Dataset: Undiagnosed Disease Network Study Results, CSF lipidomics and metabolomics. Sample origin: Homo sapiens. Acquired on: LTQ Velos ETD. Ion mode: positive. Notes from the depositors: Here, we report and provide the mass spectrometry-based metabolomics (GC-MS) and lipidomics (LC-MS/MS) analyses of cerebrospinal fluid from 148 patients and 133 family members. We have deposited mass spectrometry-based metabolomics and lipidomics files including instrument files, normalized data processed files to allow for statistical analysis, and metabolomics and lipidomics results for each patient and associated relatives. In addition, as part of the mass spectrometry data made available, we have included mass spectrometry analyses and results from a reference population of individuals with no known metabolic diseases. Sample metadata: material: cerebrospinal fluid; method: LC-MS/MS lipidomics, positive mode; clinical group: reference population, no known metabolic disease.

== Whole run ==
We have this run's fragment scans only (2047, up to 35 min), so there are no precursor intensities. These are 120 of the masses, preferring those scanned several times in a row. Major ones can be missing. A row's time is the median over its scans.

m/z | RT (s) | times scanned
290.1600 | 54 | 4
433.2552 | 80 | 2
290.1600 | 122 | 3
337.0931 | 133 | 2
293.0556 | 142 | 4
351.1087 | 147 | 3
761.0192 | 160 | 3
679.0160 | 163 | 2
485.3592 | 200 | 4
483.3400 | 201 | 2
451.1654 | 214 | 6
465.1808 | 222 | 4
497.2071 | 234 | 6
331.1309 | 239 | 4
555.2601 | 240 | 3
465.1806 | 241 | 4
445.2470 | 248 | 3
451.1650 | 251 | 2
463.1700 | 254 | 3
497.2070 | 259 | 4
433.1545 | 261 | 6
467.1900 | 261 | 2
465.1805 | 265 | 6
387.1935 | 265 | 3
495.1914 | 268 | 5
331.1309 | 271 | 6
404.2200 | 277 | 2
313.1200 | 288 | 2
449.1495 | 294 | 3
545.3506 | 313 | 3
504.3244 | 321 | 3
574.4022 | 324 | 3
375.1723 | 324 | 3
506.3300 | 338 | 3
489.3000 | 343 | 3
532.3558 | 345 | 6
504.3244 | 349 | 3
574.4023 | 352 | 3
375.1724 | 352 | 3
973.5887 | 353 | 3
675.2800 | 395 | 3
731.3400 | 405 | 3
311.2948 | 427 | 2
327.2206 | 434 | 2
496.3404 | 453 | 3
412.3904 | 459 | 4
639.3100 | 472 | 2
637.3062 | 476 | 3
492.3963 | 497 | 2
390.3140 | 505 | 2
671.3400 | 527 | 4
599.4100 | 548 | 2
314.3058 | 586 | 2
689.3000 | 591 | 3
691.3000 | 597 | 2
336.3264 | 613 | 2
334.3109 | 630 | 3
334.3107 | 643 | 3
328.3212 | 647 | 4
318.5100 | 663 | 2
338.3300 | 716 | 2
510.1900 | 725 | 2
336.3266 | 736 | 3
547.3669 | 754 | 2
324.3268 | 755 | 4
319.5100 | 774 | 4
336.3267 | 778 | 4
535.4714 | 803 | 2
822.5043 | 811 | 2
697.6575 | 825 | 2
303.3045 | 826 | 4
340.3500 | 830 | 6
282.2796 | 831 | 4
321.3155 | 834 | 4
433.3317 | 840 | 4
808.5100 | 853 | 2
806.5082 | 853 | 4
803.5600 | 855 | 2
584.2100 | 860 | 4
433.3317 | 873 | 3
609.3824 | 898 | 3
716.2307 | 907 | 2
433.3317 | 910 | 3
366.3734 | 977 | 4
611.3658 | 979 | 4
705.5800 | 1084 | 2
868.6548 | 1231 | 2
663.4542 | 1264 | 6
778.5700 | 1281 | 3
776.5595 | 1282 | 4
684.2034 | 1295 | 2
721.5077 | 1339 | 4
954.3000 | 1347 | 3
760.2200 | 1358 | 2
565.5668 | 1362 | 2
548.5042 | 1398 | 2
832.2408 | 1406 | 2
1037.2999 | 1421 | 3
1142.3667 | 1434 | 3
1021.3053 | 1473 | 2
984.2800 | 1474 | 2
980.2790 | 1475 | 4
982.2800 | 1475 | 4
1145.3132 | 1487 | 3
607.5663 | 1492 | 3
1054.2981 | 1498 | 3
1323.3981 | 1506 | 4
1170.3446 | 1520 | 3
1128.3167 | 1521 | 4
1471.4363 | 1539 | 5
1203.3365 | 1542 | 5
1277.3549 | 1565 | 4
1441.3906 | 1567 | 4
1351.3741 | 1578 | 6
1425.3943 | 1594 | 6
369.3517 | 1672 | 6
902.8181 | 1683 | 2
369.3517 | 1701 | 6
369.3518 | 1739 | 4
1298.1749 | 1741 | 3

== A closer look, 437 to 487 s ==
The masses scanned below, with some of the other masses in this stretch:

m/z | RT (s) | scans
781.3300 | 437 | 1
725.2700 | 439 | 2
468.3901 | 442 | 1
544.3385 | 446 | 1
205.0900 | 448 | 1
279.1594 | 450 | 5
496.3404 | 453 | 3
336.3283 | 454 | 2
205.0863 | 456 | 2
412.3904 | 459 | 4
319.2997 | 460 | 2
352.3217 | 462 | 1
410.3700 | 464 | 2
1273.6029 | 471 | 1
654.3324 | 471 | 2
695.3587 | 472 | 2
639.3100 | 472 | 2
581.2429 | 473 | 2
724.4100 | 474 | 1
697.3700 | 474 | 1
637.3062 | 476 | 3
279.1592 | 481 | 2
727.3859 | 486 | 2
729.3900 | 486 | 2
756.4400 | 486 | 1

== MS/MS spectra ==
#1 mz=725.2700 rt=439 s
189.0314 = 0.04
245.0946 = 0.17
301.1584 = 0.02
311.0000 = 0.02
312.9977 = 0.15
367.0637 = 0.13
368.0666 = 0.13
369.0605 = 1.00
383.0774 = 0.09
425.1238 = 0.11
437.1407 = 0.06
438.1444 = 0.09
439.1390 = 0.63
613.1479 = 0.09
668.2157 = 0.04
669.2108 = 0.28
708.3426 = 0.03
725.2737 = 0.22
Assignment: Precursor ion composition C30H50N2O14PS+; no structure assigned.
Annotated peaks:
- 725.2737 = C30H50N2O14PS+ precursor
- 669.2108 = C26H42N2O14PS+ loss of C4H8
- 668.2157 = C27H43NO14PS+ loss of C3H7N
- 613.1479 = C22H34N2O14PS+
- 438.1444 = C17H28NO10S+
- 245.0946 = C11H18O4P+
- 189.0314 = C7H10O4P+

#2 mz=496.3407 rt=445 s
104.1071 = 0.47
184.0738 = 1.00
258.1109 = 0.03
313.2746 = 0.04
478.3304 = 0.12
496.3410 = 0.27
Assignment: Lipid: LPC 16:0 (C24H50NO7P, [M+H]+). The spectrum gives chain length, not branching or attachment site.
Annotated peaks:
- 496.3410 = C24H51NO7P+ precursor
- 478.3304 = C24H49NO6P+ loss of H2O
- 313.2746 = C19H37O3+
- 184.0738 = C5H15NO4P+
- 104.1071 = C5H14NO+

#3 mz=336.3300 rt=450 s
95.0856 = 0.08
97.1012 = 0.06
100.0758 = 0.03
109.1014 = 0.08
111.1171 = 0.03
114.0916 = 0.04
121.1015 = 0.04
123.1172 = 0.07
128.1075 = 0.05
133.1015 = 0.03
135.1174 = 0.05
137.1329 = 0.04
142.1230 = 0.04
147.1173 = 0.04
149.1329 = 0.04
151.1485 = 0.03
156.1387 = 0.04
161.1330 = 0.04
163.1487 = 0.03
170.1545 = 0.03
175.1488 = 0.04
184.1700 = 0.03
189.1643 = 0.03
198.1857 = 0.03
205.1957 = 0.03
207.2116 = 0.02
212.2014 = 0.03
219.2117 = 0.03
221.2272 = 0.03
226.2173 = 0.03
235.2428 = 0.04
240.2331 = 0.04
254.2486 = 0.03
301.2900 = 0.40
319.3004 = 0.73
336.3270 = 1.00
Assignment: Small ions: 135.1174 C10H15+, 128.1075 C7H14NO+, 123.1172 C9H15+, 121.1015 C9H13+, 114.0916 C6H12NO+, 109.1014 C8H13+, 97.1012 C7H13+, 95.0856 C7H11+. No confident formula. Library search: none.

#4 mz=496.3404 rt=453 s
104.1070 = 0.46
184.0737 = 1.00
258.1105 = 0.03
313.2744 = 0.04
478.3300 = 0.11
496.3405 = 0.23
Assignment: Level 3: LPC 16:0 | C24H50NO7P | [M+H]+.
Annotated peaks:
- 496.3405 = C24H51NO7P+ precursor
- 478.3300 = C24H49NO6P+ loss of H2O
- 184.0737 = C5H15NO4P+
- 104.1070 = C5H14NO+

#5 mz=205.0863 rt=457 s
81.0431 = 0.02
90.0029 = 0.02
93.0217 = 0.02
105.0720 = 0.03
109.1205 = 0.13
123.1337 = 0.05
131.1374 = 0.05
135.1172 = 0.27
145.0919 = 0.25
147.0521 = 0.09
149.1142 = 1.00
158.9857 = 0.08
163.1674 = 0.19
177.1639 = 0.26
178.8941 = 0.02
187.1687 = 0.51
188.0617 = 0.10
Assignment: Tentative composition C12H13O3+. A better scan would help confirm this. Much of the strong signal is not assigned to this ion.

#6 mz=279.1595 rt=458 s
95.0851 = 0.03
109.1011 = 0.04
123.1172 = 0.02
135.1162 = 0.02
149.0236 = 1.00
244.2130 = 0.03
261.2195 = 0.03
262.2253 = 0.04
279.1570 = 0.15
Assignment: Tentatively Dibutyl phthalate, CCCCOC(=O)c1ccccc1C(=O)OCCCC or a related isomer (C16H22O4, [M+H]+). Likely class: Benzene and substituted derivatives.
Annotated peaks:
- 279.1570 = C16H23O4+ precursor
- 149.0236 = C8H5O3+
- 109.1011 = C8H13+

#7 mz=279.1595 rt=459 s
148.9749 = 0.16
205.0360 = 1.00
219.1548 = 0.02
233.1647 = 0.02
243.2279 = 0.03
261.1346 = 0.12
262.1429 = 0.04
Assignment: Composition C16H23O4+; not identified further. A better scan would help confirm this. Much of the strong signal is not assigned to this ion.

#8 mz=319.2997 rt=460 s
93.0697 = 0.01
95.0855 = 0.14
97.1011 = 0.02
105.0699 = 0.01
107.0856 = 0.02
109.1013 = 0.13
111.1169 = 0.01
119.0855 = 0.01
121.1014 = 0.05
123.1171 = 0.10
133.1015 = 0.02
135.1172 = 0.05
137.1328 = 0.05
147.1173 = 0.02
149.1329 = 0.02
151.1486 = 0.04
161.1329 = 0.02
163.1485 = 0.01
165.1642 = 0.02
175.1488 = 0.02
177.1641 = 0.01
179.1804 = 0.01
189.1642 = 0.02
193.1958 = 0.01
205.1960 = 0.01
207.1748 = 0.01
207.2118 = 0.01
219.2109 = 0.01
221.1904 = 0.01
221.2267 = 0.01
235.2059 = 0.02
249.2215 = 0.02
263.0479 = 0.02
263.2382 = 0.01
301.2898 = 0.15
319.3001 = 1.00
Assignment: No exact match. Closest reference: FA 18:2 ([M+H-H2O]+ 263.2369), shifted by +56.0626 (+C4H8). Ion formula C22H39O+. Reads as C4H8 more (longer chain). The scaffold is a hypothesis.
Annotated peaks:
- 319.3001 = C22H39O+ precursor
- 301.2898 = C22H37+ loss of H2O
- 263.2382 = C18H31O+ loss of C4H8
- 235.2059 = C16H27O+ loss of C6H12
- 221.2267 = C16H29+ loss of C6H10O
- 219.2109 = C16H27+
- 207.2118 = C15H27+
- 207.1748 = C14H23O+
- 205.1960 = C15H25+
- 193.1958 = C14H25+
- 189.1642 = C14H21+
- 179.1804 = C13H23+
- 177.1641 = C13H21+
- 175.1488 = C13H19+
- 165.1642 = C12H21+
- 163.1485 = C12H19+
- 161.1329 = C12H17+
- 151.1486 = C11H19+
- 149.1329 = C11H17+
- 147.1173 = C11H15+
- 137.1328 = C10H17+
- 135.1172 = C10H15+
- 133.1015 = C10H13+
- 123.1171 = C9H15+
- 121.1014 = C9H13+
- 119.0855 = C9H11+
- 111.1169 = C8H15+
- 109.1013 = C8H13+
- 107.0856 = C8H11+
- 105.0699 = C8H9+
- 97.1011 = C7H13+
- 95.0855 = C7H11+
- 93.0697 = C7H9+

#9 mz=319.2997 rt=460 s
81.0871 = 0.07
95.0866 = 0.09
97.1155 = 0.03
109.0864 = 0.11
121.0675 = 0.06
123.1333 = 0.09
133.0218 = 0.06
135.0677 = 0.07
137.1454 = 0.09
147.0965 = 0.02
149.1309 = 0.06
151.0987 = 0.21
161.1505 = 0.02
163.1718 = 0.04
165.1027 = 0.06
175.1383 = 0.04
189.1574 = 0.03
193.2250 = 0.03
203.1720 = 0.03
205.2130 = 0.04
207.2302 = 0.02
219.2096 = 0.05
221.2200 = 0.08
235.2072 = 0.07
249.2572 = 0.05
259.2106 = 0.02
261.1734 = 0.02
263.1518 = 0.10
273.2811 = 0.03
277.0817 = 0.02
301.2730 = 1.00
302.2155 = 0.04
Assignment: Composition C22H39O+; not identified further. A better scan would help confirm this. Much of the strong signal is not assigned to this ion.

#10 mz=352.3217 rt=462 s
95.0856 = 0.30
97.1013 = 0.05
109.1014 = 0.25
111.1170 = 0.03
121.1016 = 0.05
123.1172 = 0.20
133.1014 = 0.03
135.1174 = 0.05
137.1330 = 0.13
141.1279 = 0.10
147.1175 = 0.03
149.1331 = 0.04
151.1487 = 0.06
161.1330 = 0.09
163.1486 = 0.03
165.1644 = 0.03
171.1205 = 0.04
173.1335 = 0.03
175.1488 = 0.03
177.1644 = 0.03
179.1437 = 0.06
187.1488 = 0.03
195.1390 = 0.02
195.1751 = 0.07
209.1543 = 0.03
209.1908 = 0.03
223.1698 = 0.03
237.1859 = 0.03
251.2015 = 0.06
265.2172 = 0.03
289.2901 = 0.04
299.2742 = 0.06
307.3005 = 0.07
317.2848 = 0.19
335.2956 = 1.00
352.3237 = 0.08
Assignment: Composition C22H42NO2+; not identified further.
Annotated peaks:
- 352.3237 = C22H42NO2+ precursor
- 335.2956 = C22H39O2+ loss of NH3
- 317.2848 = C22H37O+ loss of H2O + NH3
- 307.3005 = C21H39O+ loss of CH3NO
- 299.2742 = C22H35+ loss of 2 H2O + NH3
- 251.2015 = C16H27O2+
- 195.1751 = C13H23O+
- 179.1437 = C12H19O+
- 161.1330 = C12H17+
- 151.1487 = C11H19+
- 141.1279 = C9H17O+
- 137.1330 = C10H17+
- 135.1174 = C10H15+
- 123.1172 = C9H15+
- 121.1016 = C9H13+
- 109.1014 = C8H13+
- 97.1013 = C7H13+
- 95.0856 = C7H11+

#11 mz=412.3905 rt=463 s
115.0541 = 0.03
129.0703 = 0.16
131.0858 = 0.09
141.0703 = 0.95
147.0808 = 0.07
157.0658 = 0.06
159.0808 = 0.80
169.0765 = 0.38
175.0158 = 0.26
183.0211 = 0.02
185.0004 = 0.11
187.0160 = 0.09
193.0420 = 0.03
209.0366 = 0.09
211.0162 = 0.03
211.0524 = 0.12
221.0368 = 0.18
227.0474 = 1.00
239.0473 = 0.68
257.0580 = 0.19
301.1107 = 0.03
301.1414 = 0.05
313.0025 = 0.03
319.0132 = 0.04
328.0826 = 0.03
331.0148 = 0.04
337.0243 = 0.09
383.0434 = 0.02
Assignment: Small ions: 141.0703 C11H9+, 131.0858 C10H11+, 129.0703 C10H9+. No confident formula. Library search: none.

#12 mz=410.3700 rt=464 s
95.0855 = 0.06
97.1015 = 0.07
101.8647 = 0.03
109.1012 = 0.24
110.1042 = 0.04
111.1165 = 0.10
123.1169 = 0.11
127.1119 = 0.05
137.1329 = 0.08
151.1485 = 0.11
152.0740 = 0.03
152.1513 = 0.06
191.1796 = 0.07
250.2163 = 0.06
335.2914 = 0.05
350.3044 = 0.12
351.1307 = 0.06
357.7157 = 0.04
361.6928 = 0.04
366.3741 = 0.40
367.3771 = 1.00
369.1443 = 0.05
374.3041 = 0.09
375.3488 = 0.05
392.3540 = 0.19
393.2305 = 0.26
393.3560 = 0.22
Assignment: Small ions: 151.1485 C11H19+, 137.1329 C10H17+, 123.1169 C9H15+, 111.1165 C8H15+, 109.1012 C8H13+, 97.1015 C7H13+, 95.0855 C7H11+. No confident formula. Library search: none.

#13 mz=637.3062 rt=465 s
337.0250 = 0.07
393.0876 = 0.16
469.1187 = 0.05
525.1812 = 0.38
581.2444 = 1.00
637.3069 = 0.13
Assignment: Tentative composition C33H51O8P2+. This ion alone may not settle the call.
Annotated peaks:
- 637.3069 = C33H51O8P2+ precursor
- 581.2444 = C29H43O8P2+ loss of C4H8
- 525.1812 = C25H35O8P2+
- 469.1187 = C21H27O8P2+
- 393.0876 = C15H23O8P2+
- 337.0250 = C11H15O8P2+

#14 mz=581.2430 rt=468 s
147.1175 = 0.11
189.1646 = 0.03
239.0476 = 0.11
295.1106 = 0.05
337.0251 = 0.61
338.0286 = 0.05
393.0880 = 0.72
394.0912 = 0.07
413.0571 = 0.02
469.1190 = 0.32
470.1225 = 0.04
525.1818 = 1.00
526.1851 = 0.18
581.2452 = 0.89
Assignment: Precursor loses C4H8 to 525.1818. Small ions: 147.1175 C11H15+. No confident formula. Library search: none.

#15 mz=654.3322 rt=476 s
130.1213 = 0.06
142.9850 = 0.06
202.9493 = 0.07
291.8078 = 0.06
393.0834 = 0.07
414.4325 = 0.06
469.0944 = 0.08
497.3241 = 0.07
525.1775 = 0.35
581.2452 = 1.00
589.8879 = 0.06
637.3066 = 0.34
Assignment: C33H54NO8P2+; most likely C33H50O8P2 as [M+NH4]+. No structure assigned. A better scan would help confirm this.
Annotated peaks:
- 637.3066 = C33H51O8P2+ loss of NH3
- 581.2452 = C29H43O8P2+ loss of C4H11N
Chance of each structure for C33H50O8P2 [M+NH4]+:
- 0.28 CC(C)(C)c1ccc(OP2(=O)OCC3(CO2)COP(=O)(Oc2ccc(C(C)(C)C)cc2C(C)(C)C)OC3)c(C(C)(C)C)c1
- 0.72 other

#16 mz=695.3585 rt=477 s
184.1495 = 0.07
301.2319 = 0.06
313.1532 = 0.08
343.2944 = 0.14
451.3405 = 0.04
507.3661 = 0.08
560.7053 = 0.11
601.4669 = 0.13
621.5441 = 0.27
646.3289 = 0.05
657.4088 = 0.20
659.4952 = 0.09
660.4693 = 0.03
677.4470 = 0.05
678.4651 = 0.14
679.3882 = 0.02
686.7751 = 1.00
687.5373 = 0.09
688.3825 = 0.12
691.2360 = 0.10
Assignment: Tentative composition C35H57N2O8P2+. This ion alone may not settle the call. Much of the strong signal is not assigned to this ion.

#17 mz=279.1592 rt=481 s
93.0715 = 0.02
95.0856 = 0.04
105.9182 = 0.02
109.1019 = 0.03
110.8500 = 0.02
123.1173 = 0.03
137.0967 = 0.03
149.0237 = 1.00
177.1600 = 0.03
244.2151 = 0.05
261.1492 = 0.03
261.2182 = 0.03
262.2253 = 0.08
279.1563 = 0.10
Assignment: C16H23O4+; most likely C16H22O4 as [M+H]+. No structure assigned. Likely class: Benzene and substituted derivatives. A better scan would help confirm this.
Annotated peaks:
- 279.1563 = C16H23O4+ precursor
- 149.0237 = C8H5O3+
- 95.0856 = C7H11+

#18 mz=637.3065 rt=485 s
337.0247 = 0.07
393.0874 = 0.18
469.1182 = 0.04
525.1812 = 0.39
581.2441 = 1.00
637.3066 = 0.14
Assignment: Appears at about the same time as scan 15, and together they fit one molecule, C33H50O8P2, as [M+NH4]+ there and [M+H]+ here. So this ion is probably C33H51O8P2+.
Annotated peaks:
- 637.3066 = C33H51O8P2+ precursor
- 581.2441 = C29H43O8P2+ loss of C4H8
- 525.1812 = C25H35O8P2+
- 469.1182 = C21H27O8P2+
- 393.0874 = C15H23O8P2+
- 337.0247 = C11H15O8P2+

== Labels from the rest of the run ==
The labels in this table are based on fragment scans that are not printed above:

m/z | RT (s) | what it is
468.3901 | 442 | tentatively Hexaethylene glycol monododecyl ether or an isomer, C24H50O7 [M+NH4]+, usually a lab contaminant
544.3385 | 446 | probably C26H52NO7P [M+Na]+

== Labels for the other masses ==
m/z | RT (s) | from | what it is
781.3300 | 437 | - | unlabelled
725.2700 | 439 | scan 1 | C30H50N2O14PS+
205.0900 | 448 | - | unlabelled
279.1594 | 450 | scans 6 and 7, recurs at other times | tentatively Dibutyl phthalate or an isomer, C16H22O4 [M+H]+, usually a lab contaminant (perhaps background, or a peak's tail)
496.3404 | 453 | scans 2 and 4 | LPC 16:0, C24H50NO7P [M+H]+
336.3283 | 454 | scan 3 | unlabelled
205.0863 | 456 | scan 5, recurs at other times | tentatively C12H13O3+ (the spectrum may be mixed) (perhaps background, or a peak's tail)
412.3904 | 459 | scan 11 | unlabelled
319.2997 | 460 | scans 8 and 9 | C22H39O+
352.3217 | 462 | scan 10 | C22H42NO2+
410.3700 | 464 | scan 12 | unlabelled
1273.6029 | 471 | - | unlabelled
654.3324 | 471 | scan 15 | probably C33H50O8P2 [M+NH4]+
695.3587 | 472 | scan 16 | tentatively C35H57N2O8P2+ (the spectrum may be mixed)
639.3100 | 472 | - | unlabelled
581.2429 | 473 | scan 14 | unlabelled
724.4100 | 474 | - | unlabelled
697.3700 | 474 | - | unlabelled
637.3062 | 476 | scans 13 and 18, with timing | probably [M+H]+ of the molecule that gives 654.3324 (C33H50O8P2)
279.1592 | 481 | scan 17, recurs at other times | probably C16H22O4 [M+H]+ (perhaps background, or a peak's tail)
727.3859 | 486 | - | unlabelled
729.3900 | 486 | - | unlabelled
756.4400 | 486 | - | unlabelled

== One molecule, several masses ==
- At 471 s, 2 masses probably come from one molecule, C33H50O8P2: 654.3324 [M+NH4]+ and 637.3062 [M+H]+.